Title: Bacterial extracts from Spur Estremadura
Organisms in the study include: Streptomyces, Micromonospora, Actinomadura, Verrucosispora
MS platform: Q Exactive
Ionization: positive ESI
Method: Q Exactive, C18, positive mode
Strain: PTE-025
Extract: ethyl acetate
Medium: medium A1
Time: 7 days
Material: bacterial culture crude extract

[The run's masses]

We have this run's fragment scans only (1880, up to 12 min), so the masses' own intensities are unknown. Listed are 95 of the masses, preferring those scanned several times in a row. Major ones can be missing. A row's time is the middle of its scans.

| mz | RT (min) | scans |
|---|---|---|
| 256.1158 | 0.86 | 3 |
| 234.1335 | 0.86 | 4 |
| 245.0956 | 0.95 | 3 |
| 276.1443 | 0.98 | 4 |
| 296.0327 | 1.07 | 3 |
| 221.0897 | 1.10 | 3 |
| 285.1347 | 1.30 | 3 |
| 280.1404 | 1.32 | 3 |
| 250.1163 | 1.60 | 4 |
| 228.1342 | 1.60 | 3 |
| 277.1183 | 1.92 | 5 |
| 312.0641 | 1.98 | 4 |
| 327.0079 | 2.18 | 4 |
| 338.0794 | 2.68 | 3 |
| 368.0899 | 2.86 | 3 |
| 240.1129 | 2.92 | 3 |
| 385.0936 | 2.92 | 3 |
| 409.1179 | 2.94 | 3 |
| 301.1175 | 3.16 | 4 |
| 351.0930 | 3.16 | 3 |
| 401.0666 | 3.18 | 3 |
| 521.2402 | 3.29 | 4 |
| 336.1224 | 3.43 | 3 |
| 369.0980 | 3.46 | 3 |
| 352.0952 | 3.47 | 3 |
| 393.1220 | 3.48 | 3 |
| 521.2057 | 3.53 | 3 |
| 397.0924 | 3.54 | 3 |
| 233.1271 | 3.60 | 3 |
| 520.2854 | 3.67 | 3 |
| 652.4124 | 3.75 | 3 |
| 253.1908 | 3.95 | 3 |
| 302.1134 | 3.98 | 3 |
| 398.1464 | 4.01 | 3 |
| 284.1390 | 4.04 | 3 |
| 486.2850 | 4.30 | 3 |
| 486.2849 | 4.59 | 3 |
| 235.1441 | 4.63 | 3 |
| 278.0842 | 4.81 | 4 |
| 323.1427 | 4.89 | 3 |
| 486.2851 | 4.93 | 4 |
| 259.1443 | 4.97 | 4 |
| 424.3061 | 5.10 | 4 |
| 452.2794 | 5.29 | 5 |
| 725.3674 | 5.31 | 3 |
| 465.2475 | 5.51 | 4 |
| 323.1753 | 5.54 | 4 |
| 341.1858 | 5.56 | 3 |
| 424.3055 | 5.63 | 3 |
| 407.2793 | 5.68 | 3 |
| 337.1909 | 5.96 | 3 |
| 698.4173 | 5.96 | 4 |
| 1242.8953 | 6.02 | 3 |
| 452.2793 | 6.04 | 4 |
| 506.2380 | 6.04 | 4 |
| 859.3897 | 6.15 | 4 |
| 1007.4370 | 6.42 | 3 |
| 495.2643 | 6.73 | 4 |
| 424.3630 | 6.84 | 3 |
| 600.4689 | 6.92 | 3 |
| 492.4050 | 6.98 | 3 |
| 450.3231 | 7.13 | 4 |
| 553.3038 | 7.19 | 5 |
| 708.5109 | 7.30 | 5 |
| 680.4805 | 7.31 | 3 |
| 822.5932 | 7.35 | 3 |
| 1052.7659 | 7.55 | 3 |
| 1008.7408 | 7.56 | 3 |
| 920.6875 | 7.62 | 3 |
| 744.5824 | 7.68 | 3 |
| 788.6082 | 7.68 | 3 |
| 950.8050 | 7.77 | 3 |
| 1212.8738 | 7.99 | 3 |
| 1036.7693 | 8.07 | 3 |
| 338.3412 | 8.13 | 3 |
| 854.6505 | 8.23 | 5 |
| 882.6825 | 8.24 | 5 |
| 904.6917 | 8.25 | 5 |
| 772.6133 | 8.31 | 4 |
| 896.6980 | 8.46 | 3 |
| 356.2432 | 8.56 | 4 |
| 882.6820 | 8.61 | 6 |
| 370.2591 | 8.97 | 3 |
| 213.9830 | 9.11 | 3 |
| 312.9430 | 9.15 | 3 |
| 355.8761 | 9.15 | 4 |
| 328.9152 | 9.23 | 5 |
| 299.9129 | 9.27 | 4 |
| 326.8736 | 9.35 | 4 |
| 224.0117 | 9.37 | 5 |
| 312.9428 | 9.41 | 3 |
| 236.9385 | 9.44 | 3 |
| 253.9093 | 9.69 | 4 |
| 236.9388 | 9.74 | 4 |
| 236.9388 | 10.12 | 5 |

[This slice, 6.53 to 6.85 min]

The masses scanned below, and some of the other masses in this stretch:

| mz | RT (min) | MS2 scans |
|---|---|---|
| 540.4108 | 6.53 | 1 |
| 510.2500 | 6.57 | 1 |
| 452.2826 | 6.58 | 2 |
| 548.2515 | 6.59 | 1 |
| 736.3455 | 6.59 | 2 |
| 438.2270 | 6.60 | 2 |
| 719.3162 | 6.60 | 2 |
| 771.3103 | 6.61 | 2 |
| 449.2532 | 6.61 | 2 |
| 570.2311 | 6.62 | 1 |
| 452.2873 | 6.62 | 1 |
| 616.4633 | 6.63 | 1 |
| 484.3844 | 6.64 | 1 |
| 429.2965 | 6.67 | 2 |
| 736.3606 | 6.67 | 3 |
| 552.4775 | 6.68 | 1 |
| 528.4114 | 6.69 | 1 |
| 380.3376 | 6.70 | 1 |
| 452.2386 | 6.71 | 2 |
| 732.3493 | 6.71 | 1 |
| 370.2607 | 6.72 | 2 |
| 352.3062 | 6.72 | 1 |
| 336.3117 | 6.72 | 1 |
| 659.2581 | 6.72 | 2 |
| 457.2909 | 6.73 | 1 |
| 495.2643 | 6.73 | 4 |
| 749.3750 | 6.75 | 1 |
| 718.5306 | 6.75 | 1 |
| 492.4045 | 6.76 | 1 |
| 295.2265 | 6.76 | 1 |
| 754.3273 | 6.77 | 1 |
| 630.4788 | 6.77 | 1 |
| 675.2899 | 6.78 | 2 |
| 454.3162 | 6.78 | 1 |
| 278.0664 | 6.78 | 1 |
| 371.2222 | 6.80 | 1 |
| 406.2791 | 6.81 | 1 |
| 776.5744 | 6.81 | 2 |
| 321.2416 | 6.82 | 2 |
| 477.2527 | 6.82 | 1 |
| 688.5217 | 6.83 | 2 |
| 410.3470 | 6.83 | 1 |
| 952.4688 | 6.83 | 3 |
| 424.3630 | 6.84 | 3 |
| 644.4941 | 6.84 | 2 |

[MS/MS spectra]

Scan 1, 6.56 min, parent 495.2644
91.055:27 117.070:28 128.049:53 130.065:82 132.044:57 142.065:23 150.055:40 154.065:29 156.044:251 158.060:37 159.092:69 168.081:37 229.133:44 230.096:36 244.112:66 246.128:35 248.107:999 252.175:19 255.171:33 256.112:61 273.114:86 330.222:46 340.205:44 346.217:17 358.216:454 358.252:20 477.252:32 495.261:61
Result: Fragment formulas: 358.216 C25H28NO+, 248.107 C17H14NO+, 156.044 C10H6NO+, 130.065 C9H8N+. Ion C32H35N2O3+, likely [M+H]+ of C32H34N2O3; structure open. Estimated probability 0.76.

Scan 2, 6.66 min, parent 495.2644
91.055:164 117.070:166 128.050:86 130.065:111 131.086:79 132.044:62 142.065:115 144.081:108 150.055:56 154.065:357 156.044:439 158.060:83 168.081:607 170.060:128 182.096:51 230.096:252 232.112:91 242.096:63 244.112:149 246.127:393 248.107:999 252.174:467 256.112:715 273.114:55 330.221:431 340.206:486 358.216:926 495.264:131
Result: Ion C32H35N2O3+, likely [M+H]+ of C32H34N2O3; structure open. Estimated probability 0.78.

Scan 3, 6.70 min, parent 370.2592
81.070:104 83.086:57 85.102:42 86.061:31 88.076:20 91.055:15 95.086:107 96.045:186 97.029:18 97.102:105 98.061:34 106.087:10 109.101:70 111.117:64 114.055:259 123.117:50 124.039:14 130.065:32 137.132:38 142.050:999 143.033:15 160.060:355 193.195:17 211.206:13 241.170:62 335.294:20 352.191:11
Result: Ion C20H36NO5+, likely [M+H]+ of C20H35NO5; structure open. Estimated probability 0.84.

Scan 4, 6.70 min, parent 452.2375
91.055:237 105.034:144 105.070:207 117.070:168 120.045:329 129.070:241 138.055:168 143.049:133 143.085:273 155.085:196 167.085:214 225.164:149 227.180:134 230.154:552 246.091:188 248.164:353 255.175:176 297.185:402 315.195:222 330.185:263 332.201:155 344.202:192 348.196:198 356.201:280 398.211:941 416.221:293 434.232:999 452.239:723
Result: Low-mass fragments fit 143.085 C11H11+, 129.070 C10H9+, 117.070 C9H9+, 105.070 C8H9+, 91.055 C7H7+.

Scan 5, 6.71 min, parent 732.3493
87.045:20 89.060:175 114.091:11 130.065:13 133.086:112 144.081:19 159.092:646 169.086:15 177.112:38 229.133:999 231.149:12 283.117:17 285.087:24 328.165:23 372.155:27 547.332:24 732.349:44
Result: Low-mass fragments fit 159.092 C10H11N2+, 89.060 C4H9O2+.

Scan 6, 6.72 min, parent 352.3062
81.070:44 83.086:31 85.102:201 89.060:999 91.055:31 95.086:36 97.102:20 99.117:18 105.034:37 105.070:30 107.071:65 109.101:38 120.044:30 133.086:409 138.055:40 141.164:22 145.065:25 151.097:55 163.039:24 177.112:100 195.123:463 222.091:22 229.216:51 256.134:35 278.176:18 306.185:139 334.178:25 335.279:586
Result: Ion C18H42NO5+, likely [M+NH4]+ of C18H38O5; structure open. Estimated probability 0.97. Likely class: Organooxygen compounds.
Possible structures for C18H38O5 [M+NH4]+ (probability): 0.37 2-[2-[2-(2-decoxyethoxy)ethoxy]ethoxy]ethanol, CCCCCCCCCCOCCOCCOCCOCCO | 0.05 2-[2-[2-[2-(8-methylnonoxy)ethoxy]ethoxy]ethoxy]ethanol, CC(C)CCCCCCCOCCOCCOCCOCCO | 0.58 other

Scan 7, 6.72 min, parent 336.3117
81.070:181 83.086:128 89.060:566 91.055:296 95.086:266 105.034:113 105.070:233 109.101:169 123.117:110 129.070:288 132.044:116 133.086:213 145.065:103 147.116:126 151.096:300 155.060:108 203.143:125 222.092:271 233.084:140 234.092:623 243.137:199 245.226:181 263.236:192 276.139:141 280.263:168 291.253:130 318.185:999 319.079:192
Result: Precursor loses C2H7N to 291.253. Ion formula probably C18H42NO4+. This scan alone may not settle the call.

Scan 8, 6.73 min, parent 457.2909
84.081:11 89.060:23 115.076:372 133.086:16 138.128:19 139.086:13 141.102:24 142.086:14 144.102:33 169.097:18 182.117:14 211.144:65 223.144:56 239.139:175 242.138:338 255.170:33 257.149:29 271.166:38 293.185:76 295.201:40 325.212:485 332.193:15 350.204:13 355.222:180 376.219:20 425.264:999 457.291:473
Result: Precursor loses CH4O to 425.264. Peaks explained: 425.264 C22H37N2O6+, 355.222 C18H31N2O5+, 325.212 C17H29N2O4+, 242.138 C12H20NO4+, 239.139 C12H19N2O3+, 115.076 C6H11O2+. Ion formula probably C23H41N2O7+. Estimated probability 0.68.

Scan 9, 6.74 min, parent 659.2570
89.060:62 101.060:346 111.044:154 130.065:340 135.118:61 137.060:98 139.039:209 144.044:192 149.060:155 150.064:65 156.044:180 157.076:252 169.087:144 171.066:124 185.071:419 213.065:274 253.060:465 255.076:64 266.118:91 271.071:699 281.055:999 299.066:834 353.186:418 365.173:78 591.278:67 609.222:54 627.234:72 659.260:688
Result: Low-mass fragments fit 157.076 C10H9N2+, 130.065 C9H8N+, 111.044 C6H7O2+, 101.060 C5H9O2+, 89.060 C4H9O2+.

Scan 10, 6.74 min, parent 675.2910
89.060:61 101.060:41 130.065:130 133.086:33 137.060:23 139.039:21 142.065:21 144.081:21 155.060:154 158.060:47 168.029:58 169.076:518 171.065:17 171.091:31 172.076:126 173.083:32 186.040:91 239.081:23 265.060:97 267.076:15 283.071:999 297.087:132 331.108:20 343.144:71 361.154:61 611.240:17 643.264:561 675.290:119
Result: Precursor loses CH4O to 643.264. Low-mass fragments fit 130.065 C9H8N+, 89.060 C4H9O2+.

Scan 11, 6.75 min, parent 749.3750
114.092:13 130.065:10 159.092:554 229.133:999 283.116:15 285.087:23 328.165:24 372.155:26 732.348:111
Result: Precursor loses NH3 to 732.348. Low-mass fragments fit 159.092 C10H11N2+. Tentative formulas, best first: C40H53N4O10+ 0.34.

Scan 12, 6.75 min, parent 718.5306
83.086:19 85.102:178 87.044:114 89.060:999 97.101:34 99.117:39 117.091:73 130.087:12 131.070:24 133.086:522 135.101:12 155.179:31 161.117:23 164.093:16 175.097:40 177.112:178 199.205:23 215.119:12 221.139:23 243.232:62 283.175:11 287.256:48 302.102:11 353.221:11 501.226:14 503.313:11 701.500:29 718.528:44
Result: Ion C35H76NO13+, likely [M+NH4]+ of C35H72O13; structure open. Estimated probability 0.97.
Possible structures for C35H72O13 [M+NH4]+ (probability): 0.48 CCCCCCCCCCCOCCOCCOCCOCCOCCOCCOCCOCCOCCOCCOCCOCCO | 0.52 other

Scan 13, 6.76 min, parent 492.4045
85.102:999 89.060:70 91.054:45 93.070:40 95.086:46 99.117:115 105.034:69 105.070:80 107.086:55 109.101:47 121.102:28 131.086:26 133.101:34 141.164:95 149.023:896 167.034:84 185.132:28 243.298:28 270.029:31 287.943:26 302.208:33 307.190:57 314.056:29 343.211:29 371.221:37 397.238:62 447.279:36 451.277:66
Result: Fragment formulas: 149.023 C8H5O3+, 99.117 C7H15+, 85.102 C6H13+. Ion C30H54NO4+, likely [M+NH4]+ of C30H50O4; structure open. Estimated probability 0.91. Likely class: Benzene and substituted derivatives.
Possible structures for C30H50O4 [M+NH4]+ (probability): 0.04 Diundecyl phthalate, CCCCCCCCCCCOC(=O)c1ccccc1C(=O)OCCCCCCCCCCC | 0.03 bis(9-methyldecyl) benzene-1,4-dicarboxylate, CC(C)CCCCCCCCOC(=O)c1ccc(C(=O)OCCCCCCCCC(C)C)cc1 | 0.03 CCCCCCCCCCCCOC(=O)c1ccc(C(=O)OCCCCCCCCCC)cc1 (in silico) | 0.90 other

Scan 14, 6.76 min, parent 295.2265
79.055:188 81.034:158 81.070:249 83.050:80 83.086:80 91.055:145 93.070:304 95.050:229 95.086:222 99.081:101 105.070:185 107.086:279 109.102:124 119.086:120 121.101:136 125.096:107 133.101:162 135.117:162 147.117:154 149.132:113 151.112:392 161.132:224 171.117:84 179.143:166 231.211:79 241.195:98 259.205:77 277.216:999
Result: Precursor loses H2O to 277.216. Ion C18H31O3+, likely [M+H]+ of C18H30O3; structure open. Estimated probability 0.97. Likely class: Fatty Acyls.

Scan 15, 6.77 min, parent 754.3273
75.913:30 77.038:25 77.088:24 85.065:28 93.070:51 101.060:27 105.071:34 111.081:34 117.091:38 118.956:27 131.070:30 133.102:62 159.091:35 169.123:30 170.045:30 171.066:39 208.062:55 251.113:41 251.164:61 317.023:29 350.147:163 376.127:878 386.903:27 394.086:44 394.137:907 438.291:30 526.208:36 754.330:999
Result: Low-mass fragments fit 133.102 C10H13+, 93.070 C7H9+.

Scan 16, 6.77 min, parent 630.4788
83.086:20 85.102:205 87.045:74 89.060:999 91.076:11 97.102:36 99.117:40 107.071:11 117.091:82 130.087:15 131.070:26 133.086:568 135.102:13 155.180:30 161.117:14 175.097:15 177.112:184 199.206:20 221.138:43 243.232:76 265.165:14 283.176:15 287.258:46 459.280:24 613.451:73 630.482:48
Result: Assigned ions: 243.232 C15H31O2+, 177.112 C8H17O4+, 133.086 C6H13O3+, 117.091 C6H13O2+, 89.060 C4H9O2+, 85.102 C6H13+. Tentatively CCCCCCCCCCCOCCOCCOCCOCCOCCOCCOCCOCCOCCOCCO or a related isomer (C31H64O11, [M+NH4]+). Estimated probability 0.58. Likely class: Organooxygen compounds.

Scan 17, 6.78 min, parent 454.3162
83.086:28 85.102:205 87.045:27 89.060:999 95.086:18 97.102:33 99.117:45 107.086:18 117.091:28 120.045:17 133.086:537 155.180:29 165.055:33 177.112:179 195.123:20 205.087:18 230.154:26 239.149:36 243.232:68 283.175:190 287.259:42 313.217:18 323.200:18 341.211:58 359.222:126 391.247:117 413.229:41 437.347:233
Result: Tentative formulas, best first: C25H44NO6+ 0.60. If C25H44NO6+: assigned ions: 391.247 C23H35O5+, 359.222 C22H31O4+, 243.232 C15H31O2+, 85.102 C6H13+.

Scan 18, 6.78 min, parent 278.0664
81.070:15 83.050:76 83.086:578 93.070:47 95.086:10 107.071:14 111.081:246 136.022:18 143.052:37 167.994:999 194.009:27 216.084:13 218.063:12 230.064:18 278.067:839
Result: Assigned product ions: 167.994 C7H6NS2+, 111.081 C7H11O+, 83.086 C6H11+, 83.050 C5H7O+. Ion C14H16NOS2+, likely [M+H]+ of C14H15NOS2; structure open. Estimated probability 0.79. Likely class: Benzothiazoles.
Possible structures (probability): 0.11 2-(1,3-benzothiazol-2-ylsulfanyl)-2-ethylcyclopentan-1-one, CCC1(Sc2nc3ccccc3s2)CCCC1=O as [M+H]+ | 0.06 3-(1,3-benzothiazol-2-ylsulfanyl)-5-methylhex-5-en-2-one, C=C(C)CC(Sc1nc2ccccc2s1)C(C)=O as [M+H]+ | 0.05 2-[2-(1,3-benzothiazol-2-ylsulfanyl)ethyl]cyclopentan-1-one, O=C1CCCC1CCSc1nc2ccccc2s1 as [M+H]+ | 0.03 O=C(O)CCCCCCSc1nc2ccccc2s1 as [M+H-H2O]+ (in silico) | 0.75 other

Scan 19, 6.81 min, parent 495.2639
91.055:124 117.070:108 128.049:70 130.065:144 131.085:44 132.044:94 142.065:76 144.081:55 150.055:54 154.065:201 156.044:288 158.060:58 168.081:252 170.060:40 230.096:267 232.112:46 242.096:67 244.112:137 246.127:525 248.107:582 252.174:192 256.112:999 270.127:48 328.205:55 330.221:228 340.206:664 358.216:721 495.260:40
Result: Ion C32H35N2O3+, likely [M+H]+ of C32H34N2O3; structure open. Estimated probability 0.78.

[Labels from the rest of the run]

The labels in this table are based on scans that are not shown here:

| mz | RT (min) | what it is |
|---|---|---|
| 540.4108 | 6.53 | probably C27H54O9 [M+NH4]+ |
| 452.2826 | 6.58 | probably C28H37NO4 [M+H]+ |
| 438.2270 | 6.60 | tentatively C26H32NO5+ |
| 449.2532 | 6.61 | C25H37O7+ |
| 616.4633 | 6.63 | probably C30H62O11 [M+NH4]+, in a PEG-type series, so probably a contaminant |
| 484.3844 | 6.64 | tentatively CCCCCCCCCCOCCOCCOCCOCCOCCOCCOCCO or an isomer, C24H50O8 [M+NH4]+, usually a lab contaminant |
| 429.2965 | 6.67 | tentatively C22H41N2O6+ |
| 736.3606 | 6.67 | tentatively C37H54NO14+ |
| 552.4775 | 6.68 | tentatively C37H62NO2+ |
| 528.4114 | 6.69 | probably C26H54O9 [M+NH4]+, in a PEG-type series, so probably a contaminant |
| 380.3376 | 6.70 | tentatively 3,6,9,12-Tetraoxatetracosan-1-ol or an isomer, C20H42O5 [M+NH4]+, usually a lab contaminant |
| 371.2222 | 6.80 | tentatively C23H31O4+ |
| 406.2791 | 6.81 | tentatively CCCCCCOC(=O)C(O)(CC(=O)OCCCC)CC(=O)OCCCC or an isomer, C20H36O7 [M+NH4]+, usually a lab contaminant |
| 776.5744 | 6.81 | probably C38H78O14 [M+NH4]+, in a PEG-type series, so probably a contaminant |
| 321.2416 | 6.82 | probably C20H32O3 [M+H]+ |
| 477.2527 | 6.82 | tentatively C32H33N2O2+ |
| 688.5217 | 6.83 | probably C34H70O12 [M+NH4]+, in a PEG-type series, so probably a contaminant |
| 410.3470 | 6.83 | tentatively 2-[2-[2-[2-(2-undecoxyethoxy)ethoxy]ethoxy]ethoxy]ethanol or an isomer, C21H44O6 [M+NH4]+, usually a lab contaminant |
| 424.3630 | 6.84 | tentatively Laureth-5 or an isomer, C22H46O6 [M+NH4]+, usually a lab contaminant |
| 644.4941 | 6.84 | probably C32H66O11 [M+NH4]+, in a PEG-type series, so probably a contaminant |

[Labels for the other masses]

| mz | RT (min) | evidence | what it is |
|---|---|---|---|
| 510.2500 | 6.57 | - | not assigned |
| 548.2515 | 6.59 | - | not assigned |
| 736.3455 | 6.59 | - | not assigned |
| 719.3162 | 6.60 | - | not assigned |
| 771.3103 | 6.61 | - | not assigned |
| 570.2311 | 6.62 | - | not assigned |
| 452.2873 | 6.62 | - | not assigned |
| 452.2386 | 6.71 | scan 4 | not assigned |
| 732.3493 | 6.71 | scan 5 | not assigned |
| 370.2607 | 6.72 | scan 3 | probably C20H35NO5 [M+H]+ |
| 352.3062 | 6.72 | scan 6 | probably C18H38O5 [M+NH4]+, in a PEG-type series, so probably a contaminant |
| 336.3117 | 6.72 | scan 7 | tentatively C18H42NO4+, in a PEG-type series, so probably a contaminant |
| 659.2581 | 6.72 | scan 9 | not assigned |
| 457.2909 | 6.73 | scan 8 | tentatively C23H41N2O7+ |
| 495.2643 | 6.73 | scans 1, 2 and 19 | probably C32H34N2O3 [M+H]+ |
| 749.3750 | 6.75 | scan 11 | not assigned |
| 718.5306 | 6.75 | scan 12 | probably C35H72O13 [M+NH4]+ |
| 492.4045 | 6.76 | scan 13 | probably C30H50O4 [M+NH4]+ |
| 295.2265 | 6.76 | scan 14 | probably C18H30O3 [M+H]+ |
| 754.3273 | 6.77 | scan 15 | not assigned |
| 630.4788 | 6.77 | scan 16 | tentatively CCCCCCCCCCCOCCOCCOCCOCCOCCOCCOCCOCCOCCOCCO or an isomer, C31H64O11 [M+NH4]+, usually a lab contaminant |
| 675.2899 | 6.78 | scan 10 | not assigned |
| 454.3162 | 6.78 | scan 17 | not assigned |
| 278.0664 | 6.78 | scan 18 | probably C14H15NOS2 [M+H]+ |
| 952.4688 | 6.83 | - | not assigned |